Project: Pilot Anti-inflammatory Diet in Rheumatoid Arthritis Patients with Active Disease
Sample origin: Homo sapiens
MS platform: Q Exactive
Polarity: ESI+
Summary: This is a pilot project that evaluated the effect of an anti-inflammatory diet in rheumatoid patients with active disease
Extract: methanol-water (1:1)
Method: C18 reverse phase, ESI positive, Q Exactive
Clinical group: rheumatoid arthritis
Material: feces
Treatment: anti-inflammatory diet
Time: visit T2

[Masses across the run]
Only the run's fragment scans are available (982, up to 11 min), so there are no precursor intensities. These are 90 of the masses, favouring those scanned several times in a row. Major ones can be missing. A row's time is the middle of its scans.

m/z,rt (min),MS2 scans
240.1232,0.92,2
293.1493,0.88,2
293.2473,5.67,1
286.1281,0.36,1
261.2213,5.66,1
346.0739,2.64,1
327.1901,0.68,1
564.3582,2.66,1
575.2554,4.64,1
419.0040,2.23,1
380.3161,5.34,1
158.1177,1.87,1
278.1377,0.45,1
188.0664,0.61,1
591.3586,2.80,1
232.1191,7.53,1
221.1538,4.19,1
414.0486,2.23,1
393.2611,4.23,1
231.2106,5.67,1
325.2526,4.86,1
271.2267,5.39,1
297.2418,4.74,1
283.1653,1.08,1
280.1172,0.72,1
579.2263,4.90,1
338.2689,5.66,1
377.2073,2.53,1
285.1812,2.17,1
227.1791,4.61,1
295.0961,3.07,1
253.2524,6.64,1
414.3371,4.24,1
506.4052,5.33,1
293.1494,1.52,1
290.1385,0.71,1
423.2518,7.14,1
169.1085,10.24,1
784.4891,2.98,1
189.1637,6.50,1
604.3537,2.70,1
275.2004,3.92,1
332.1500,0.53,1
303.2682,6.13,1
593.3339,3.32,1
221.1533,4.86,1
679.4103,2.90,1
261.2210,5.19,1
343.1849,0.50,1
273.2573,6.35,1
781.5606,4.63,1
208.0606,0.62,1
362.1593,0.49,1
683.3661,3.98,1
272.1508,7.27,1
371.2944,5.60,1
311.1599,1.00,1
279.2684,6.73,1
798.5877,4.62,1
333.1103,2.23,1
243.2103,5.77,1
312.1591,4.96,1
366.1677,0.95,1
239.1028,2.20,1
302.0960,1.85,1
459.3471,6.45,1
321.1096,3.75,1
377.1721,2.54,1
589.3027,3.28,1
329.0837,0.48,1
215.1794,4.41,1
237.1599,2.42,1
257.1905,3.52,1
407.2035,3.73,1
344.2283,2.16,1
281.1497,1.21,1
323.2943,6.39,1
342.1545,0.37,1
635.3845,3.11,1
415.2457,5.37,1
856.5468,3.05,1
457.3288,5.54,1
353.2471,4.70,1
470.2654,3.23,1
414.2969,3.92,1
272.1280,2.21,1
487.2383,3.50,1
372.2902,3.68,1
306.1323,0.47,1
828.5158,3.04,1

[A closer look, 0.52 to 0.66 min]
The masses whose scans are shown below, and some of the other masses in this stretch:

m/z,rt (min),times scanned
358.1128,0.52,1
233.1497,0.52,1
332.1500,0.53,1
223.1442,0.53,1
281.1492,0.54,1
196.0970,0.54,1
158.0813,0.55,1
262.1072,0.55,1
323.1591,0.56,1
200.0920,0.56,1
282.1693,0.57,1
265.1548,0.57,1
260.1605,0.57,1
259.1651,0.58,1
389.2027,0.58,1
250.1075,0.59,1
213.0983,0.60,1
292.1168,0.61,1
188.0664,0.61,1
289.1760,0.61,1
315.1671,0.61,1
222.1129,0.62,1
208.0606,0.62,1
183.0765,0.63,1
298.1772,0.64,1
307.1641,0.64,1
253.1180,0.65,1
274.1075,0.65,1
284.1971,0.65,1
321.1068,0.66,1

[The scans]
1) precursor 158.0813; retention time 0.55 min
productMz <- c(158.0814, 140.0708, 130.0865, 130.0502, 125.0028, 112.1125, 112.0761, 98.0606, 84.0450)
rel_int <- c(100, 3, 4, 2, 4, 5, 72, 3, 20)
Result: Composition C7H12NO3+; not identified further.
Peaks:
  84.0450 C4H6NO+ loss of C3H6O2
  98.0606 C5H8NO+ loss of C2H4O2
  112.0761 C6H10NO+ loss of CH2O2
  130.0865 C6H12NO2+ loss of CO
  140.0708 C7H10NO2+ loss of H2O
  158.0814 C7H12NO3+ (precursor)
Ranked candidates:
  2-(ethylamino)pentanedioic acid, CCNC(CCC(=O)O)C(=O)O as [M+H-H2O]+ (0.10)
  1-ethyl-5-oxopyrrolidine-2-carboxylic acid, CCN1C(=O)CCC1C(=O)O as [M+H]+ (0.06)
  other (0.84)

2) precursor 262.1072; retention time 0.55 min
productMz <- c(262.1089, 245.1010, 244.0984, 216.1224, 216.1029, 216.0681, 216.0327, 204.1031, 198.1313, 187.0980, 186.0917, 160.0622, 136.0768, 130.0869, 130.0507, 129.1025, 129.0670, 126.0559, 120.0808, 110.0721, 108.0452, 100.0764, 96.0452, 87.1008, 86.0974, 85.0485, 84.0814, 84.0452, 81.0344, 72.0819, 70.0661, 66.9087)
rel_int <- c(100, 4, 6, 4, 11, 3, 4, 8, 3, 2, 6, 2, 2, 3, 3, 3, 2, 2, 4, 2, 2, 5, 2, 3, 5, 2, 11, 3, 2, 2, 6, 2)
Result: Composition C14H16NO4+; not identified further.
Peaks:
  70.0661 C4H8N+
  72.0819 C4H10N+
  81.0344 C5H5O+
  84.0452 C4H6NO+
  84.0814 C5H10N+
  96.0452 C5H6NO+
  100.0764 C5H10NO+
  108.0452 C6H6NO+
  120.0808 C8H10N+
  126.0559 C6H8NO2+
  130.0507 C5H8NO3+
  130.0869 C6H12NO2+
  136.0768 C8H10NO+
  186.0917 C12H12NO+ loss of C2H4O3
  204.1031 C12H14NO2+ loss of C2H2O2
  216.1029 C13H14NO2+ loss of CH2O2
  244.0984 C14H14NO3+ loss of H2O
  262.1089 C14H16NO4+ (precursor)

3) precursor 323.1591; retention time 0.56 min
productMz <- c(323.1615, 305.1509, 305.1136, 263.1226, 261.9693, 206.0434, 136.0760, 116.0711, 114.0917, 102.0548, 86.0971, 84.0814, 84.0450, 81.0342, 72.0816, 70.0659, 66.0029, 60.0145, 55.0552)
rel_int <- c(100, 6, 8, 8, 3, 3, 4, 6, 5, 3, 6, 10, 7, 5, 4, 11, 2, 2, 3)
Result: By mass alone: 136.0760 C8H10NO+, 116.0711 C5H10NO2+, 114.0917 C6H12NO+, 102.0548 C4H8NO2+, 86.0971 C5H12N+, 84.0814 C5H10N+, 84.0450 C4H6NO+, 81.0342 C5H5O+, 70.0659 C4H8N+. Possible markers: 136.0760 (tyrosine immonium), 86.0971 (leucine or isoleucine immonium), 84.0814 (lysine or pipecolate immonium).

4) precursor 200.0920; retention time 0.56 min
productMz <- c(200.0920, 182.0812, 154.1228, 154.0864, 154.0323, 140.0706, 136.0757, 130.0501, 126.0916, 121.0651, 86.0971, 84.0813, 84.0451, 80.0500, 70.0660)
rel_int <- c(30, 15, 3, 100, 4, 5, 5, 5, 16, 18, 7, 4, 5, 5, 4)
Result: Composition C9H14NO4+; not identified further.
Peaks:
  80.0500 C5H6N+
  84.0451 C4H6NO+
  86.0971 C5H12N+
  121.0651 C8H9O+ loss of CH5NO3
  126.0916 C7H12NO+ loss of C2H2O3
  130.0501 C5H8NO3+ loss of C4H6O
  136.0757 C8H10NO+ loss of CH2O2 + H2O
  140.0706 C7H10NO2+ loss of C2H4O2
  154.0864 C8H12NO2+ loss of CH2O2
  182.0812 C9H12NO3+ loss of H2O
  200.0920 C9H14NO4+ (precursor)

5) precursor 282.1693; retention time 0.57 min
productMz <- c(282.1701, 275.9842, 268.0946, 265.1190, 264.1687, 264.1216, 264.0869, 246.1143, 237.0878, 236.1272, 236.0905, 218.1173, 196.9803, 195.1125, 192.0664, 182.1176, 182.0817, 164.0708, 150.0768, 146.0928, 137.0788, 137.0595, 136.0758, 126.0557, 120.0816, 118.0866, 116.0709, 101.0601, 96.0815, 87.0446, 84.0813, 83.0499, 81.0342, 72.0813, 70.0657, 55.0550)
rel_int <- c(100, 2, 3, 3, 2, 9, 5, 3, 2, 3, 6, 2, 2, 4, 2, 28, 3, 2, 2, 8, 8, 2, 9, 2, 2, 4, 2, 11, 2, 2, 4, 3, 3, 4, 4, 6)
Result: Neutral losses: C2H6O to 236.1272. By mass alone: 150.0768 C5H12NO4+, 146.0928 C5H12N3O2+, 136.0758 C8H10NO+, 126.0557 C6H8NO2+, 120.0816 C8H10N+, 118.0866 C5H12NO2+, 116.0709 C5H10NO2+, 101.0601 C5H9O2+, 96.0815 C6H10N+, 87.0446 C4H7O2+, 84.0813 C5H10N+, 83.0499 C5H7O+, 81.0342 C5H5O+, 72.0813 C4H10N+, 70.0657 C4H8N+. Possible markers: 136.0758 (tyrosine immonium), 84.0813 (lysine or pipecolate immonium).

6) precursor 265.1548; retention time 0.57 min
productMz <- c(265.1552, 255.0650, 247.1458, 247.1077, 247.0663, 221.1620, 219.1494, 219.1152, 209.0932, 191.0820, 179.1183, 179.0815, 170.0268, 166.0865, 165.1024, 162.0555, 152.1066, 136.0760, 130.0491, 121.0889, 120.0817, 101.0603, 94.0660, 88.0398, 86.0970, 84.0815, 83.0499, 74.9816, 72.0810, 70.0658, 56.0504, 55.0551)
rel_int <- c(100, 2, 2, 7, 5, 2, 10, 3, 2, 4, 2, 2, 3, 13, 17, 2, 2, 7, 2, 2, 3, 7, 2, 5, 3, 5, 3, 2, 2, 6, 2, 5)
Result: Composition C14H21N2O3+; not identified further.
Peaks:
  55.0551 C4H7+
  56.0504 C3H6N+
  70.0658 C4H8N+
  72.0810 C4H10N+
  83.0499 C5H7O+
  84.0815 C5H10N+
  86.0970 C5H12N+
  88.0398 C3H6NO2+
  94.0660 C6H8N+
  101.0603 C5H9O2+
  120.0817 C8H10N+
  121.0889 C8H11N+•
  136.0760 C8H10NO+
  152.1066 C9H14NO+
  162.0555 C9H8NO2+
  165.1024 C9H13N2O+
  166.0865 C9H12NO2+ loss of C5H9NO
  179.0815 C9H11N2O2+ loss of C5H10O
  179.1183 C10H15N2O+ loss of C4H6O2
  191.0820 C10H11N2O2+ loss of C4H10O
  209.0932 C10H13N2O3+ loss of C4H8
  219.1494 C13H19N2O+ loss of CH2O2
  265.1552 C14H21N2O3+ (precursor)

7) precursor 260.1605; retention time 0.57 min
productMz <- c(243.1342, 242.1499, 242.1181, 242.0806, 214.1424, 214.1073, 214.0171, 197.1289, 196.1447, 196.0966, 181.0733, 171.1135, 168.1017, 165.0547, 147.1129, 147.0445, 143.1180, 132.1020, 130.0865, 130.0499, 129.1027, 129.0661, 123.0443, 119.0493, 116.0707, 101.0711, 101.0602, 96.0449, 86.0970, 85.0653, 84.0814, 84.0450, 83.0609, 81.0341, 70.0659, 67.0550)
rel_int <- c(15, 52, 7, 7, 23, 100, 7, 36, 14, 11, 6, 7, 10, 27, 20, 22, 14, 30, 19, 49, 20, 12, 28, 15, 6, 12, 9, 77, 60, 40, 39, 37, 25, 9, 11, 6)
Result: C11H22N3O4+; most likely C11H21N3O4 as [M+H]+. No structure assigned.
Peaks:
  67.0550 C5H7+
  70.0659 C4H8N+
  81.0341 C5H5O+
  83.0609 C4H7N2+
  84.0450 C4H6NO+
  84.0814 C5H10N+
  85.0653 C5H9O+
  86.0970 C5H12N+
  96.0449 C5H6NO+
  101.0602 C5H9O2+
  101.0711 C4H9N2O+
  116.0707 C5H10NO2+
  119.0493 C8H7O+
  123.0443 C7H7O2+
  129.0661 C5H9N2O2+
  129.1027 C6H13N2O+
  130.0499 C5H8NO3+
  130.0865 C6H12NO2+
  132.1020 C6H14NO2+
  143.1180 C7H15N2O+
  147.1129 C6H15N2O2+
  168.1017 C9H14NO2+ loss of C2H8N2O2
  171.1135 C8H15N2O2+ loss of C3H7NO2
  196.0966 C10H14NO3+
  196.1447 C10H18N3O+ loss of CH2O2 + H2O
  197.1289 C10H17N2O2+ loss of CH5NO2
  214.1073 C10H16NO4+ loss of CH6N2
  242.1499 C11H20N3O3+ loss of H2O
  243.1342 C11H19N2O4+ loss of NH3
Ranked candidates for C11H21N3O4 [M+H]+:
  Gln-Ile, CCC(C)C(NC(=O)C(N)CCC(N)=O)C(=O)O (0.07)
  Gln-Leu, CC(C)CC(NC(=O)C(N)CCC(N)=O)C(=O)O (0.06)
  other (0.87)

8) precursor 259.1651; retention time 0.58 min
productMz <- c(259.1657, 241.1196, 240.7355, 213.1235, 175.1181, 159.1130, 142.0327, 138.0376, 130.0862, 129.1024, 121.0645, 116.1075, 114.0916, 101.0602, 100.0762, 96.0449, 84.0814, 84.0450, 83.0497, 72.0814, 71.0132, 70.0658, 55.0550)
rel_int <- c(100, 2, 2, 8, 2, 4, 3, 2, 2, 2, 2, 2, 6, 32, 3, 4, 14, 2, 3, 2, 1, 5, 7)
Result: Composition C12H23N2O4+; not identified further.
Peaks:
  55.0550 C4H7+
  70.0658 C4H8N+
  71.0132 C3H3O2+
  72.0814 C4H10N+
  83.0497 C5H7O+
  84.0450 C4H6NO+
  84.0814 C5H10N+
  96.0449 C5H6NO+
  100.0762 C5H10NO+
  101.0602 C5H9O2+
  114.0916 C6H12NO+
  116.1075 C6H14NO+
  121.0645 C8H9O+
  129.1024 C6H13N2O+
  130.0862 C6H12NO2+
  159.1130 C7H15N2O2+
  213.1235 C10H17N2O3+ loss of C2H6O
  259.1657 C12H23N2O4+ (precursor)

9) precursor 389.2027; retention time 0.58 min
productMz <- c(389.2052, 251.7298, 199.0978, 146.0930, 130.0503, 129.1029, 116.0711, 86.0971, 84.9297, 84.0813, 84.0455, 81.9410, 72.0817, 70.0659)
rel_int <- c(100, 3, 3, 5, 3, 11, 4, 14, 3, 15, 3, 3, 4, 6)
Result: Best ion formula, uncertain: C16H29N4O7+.
Peaks:
  70.0659 C4H8N+
  72.0817 C4H10N+
  84.0455 C4H6NO+
  84.0813 C5H10N+
  86.0971 C5H12N+
  116.0711 C5H10NO2+
  129.1029 C6H13N2O+
  130.0503 C5H8NO3+
  146.0930 C5H12N3O2+
  389.2052 C16H29N4O7+ (precursor)

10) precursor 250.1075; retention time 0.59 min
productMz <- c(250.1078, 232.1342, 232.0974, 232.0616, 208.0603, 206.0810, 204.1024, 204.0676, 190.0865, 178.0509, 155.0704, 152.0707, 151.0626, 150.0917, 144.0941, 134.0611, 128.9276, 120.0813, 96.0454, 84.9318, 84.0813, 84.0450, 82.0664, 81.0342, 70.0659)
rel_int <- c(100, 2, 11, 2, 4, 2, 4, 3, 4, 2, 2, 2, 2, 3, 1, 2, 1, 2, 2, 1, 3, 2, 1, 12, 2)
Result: Best ion formula, uncertain: C13H16NO4+.
Peaks:
  70.0659 C4H8N+
  81.0342 C5H5O+
  84.0450 C4H6NO+
  84.0813 C5H10N+
  96.0454 C5H6NO+
  120.0813 C8H10N+
  134.0611 C8H8NO+
  144.0941 C11H12+•
  150.0917 C9H12NO+
  151.0626 C8H9NO2+•
  152.0707 C8H10NO2+ loss of C5H6O2
  155.0704 C8H11O3+ loss of C5H5NO
  178.0509 C9H8NO3+ loss of C4H8O
  190.0865 C11H12NO2+ loss of C2H4O2
  204.1024 C12H14NO2+ loss of CH2O2
  206.0810 C11H12NO3+ loss of C2H4O
  208.0603 C10H10NO4+ loss of C3H6
  232.0974 C13H14NO3+ loss of H2O
  250.1078 C13H16NO4+ (precursor)

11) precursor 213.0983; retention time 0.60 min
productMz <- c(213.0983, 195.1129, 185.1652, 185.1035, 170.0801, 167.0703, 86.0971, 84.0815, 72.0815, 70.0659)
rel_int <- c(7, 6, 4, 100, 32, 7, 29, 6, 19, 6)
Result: C8H13N4O3+; most likely C8H12N4O3 as [M+H]+. No structure assigned.
Peaks:
  70.0659 C4H8N+
  72.0815 C4H10N+
  84.0815 C5H10N+
  86.0971 C5H12N+
  170.0801 C6H10N4O2+•
  185.1035 C7H13N4O2+ loss of CO
  213.0983 C8H13N4O3+ (precursor)
Ranked candidates for C8H12N4O3 [M+H]+:
  CN(C=O)c1c(N)n(C)c(=O)n(C)c1=O (0.49)
  other (0.51)

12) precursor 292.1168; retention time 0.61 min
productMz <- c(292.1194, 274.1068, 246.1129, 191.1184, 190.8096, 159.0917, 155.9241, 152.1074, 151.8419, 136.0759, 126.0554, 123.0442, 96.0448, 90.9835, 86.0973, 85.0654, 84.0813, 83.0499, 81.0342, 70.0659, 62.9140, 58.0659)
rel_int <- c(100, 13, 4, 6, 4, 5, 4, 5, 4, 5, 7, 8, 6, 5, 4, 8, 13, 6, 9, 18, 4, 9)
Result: Neutral losses: H2O to 274.1068, CH2O2 to 246.1129. By mass alone: 159.0917 C10H11N2+, 152.1074 C9H14NO+, 136.0759 C8H10NO+, 126.0554 C6H8NO2+, 123.0442 C7H7O2+, 96.0448 C5H6NO+, 85.0654 C5H9O+, 84.0813 C5H10N+, 83.0499 C5H7O+, 81.0342 C5H5O+, 70.0659 C4H8N+. Possible markers: 159.0917 (tryptophan immonium), 136.0759 (tyrosine immonium), 84.0813 (lysine or pipecolate immonium). Formula candidates: C14H15N5NaO+, score 0.08.

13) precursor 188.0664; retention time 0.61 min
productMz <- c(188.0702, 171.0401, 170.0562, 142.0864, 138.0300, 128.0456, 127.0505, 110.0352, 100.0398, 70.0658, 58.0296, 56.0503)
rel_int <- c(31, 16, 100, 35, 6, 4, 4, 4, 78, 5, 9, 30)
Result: Composition C6H10N3O4+; not identified further.
Peaks:
  56.0503 C3H6N+
  58.0296 C2H4NO+
  70.0658 C4H8N+
  100.0398 C4H6NO2+ loss of C2H4N2O2
  128.0456 C4H6N3O2+ loss of C2H4O2
  138.0300 C5H4N3O2+
  170.0562 C6H8N3O3+ loss of H2O
  171.0401 C6H7N2O4+ loss of NH3

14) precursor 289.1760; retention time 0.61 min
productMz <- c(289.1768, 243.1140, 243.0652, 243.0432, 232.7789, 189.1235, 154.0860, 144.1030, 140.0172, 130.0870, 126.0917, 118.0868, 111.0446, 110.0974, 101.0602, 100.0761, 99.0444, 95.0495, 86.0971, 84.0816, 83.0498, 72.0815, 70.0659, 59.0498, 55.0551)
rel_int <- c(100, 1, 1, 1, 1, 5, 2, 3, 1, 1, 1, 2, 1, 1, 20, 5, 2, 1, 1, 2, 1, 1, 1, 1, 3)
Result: Composition C13H25N2O5+; not identified further.
Peaks:
  55.0551 C4H7+
  59.0498 C3H7O+
  70.0659 C4H8N+
  72.0815 C4H10N+
  83.0498 C5H7O+
  84.0816 C5H10N+
  86.0971 C5H12N+
  95.0495 C6H7O+
  99.0444 C5H7O2+
  100.0761 C5H10NO+
  101.0602 C5H9O2+
  110.0974 C7H12N+
  111.0446 C6H7O2+
  118.0868 C5H12NO2+
  126.0917 C7H12NO+
  130.0870 C6H12NO2+
  144.1030 C7H14NO2+
  154.0860 C8H12NO2+
  189.1235 C8H17N2O3+
  289.1768 C13H25N2O5+ (precursor)

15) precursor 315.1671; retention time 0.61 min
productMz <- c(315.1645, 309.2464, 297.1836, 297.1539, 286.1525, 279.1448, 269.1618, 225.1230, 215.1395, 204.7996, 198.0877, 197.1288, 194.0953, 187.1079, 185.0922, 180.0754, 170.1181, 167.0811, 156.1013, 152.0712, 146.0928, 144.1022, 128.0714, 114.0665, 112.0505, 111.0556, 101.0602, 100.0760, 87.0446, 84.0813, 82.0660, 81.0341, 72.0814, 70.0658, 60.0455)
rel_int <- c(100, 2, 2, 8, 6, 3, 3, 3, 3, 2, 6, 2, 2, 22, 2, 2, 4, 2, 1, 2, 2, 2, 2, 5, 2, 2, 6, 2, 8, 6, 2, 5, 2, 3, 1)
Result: Neutral losses: CH2O2 to 269.1618. By mass alone: 170.1181 C9H16NO2+, 152.0712 C8H10NO2+, 146.0928 C5H12N3O2+, 144.1022 C7H14NO2+, 128.0714 C6H10NO2+, 114.0665 C4H8N3O+, 112.0505 C4H6N3O+, 111.0556 C5H7N2O+, 101.0602 C5H9O2+, 100.0760 C5H10NO+, 87.0446 C4H7O2+, 84.0813 C5H10N+, 81.0341 C5H5O+, 72.0814 C4H10N+, 70.0658 C4H8N+. Possible markers: 84.0813 (lysine or pipecolate immonium).

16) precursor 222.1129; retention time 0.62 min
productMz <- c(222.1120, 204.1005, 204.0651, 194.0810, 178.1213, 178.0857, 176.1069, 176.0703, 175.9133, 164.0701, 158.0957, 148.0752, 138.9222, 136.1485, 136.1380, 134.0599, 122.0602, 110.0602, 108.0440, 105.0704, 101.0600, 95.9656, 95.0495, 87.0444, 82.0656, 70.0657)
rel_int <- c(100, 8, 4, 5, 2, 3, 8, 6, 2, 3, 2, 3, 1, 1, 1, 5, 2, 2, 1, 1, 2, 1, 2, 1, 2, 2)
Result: C12H16NO3+; most likely C12H15NO3 as [M+H]+. No structure assigned.
Peaks:
  70.0657 C4H8N+
  82.0656 C5H8N+
  87.0444 C4H7O2+
  95.0495 C6H7O+
  101.0600 C5H9O2+
  105.0704 C8H9+
  108.0440 C6H6NO+
  110.0602 C6H8NO+
  122.0602 C7H8NO+
  134.0599 C8H8NO+ loss of C4H8O2
  148.0752 C9H10NO+ loss of C3H6O2
  164.0701 C9H10NO2+ loss of C3H6O
  176.0703 C10H10NO2+ loss of C2H6O
  176.1069 C11H14NO+ loss of CH2O2
  178.0857 C10H12NO2+ loss of C2H4O
  194.0810 C10H12NO3+ loss of C2H4
  222.1120 C12H16NO3+ (precursor)
Ranked candidates for C12H15NO3 [M+H]+:
  O=C(O)C1(Nc2ccc(O)cc2)CCCC1 (in silico) (0.20)
  other (0.80)

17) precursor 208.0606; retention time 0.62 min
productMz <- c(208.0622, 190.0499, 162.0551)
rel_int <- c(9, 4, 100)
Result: Composition C10H10NO4+; not identified further.
Peaks:
  162.0551 C9H8NO2+ loss of CH2O2
  190.0499 C10H8NO3+ loss of H2O
  208.0622 C10H10NO4+ (precursor)

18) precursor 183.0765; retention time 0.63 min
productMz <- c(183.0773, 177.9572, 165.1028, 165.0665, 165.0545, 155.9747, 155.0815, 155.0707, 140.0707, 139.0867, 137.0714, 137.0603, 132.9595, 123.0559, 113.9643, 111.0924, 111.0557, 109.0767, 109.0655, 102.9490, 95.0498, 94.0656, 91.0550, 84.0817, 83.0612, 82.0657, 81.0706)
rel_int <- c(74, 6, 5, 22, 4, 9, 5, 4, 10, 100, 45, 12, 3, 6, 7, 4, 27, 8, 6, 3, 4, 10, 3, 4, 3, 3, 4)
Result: Composition C8H11N2O3+; not identified further.
Peaks:
  81.0706 C6H9+
  84.0817 C5H10N+ loss of C3HNO3
  94.0656 C6H8N+ loss of C2H3NO3
  109.0655 C7H9O+ loss of CH2N2O2
  109.0767 C6H9N2+ loss of C2H2O3
  111.0557 C5H7N2O+ loss of C3H4O2
  123.0559 C6H7N2O+ loss of C2H4O2
  137.0714 C7H9N2O+ loss of CH2O2
  139.0867 C7H11N2O+ loss of CO2
  140.0707 C7H10NO2+ loss of HNCO
  155.0815 C7H11N2O2+ loss of CO
  165.0665 C8H9N2O2+ loss of H2O
  183.0773 C8H11N2O3+ (precursor)

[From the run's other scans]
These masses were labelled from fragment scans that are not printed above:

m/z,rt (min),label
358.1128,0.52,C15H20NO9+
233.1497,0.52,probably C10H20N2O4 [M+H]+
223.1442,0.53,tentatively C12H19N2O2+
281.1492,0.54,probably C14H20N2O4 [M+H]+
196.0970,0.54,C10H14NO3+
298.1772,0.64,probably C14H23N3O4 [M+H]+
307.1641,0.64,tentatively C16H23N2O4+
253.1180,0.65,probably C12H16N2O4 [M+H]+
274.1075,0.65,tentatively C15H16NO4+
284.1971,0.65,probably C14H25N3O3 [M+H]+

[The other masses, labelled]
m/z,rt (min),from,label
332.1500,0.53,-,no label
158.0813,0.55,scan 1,C7H12NO3+
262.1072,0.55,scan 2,C14H16NO4+
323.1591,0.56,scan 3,no label
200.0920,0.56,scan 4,C9H14NO4+
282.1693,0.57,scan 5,no label
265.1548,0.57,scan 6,C14H21N2O3+
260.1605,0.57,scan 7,probably C11H21N3O4 [M+H]+
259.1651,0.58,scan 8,C12H23N2O4+
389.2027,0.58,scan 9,tentatively C16H29N4O7+
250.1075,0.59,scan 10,tentatively C13H16NO4+
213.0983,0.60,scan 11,probably C8H12N4O3 [M+H]+
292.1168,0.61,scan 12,no label
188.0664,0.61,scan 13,C6H10N3O4+
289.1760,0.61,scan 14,C13H25N2O5+
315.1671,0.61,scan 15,no label
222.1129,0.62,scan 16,probably C12H15NO3 [M+H]+
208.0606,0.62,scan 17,C10H10NO4+
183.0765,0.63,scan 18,C8H11N2O3+
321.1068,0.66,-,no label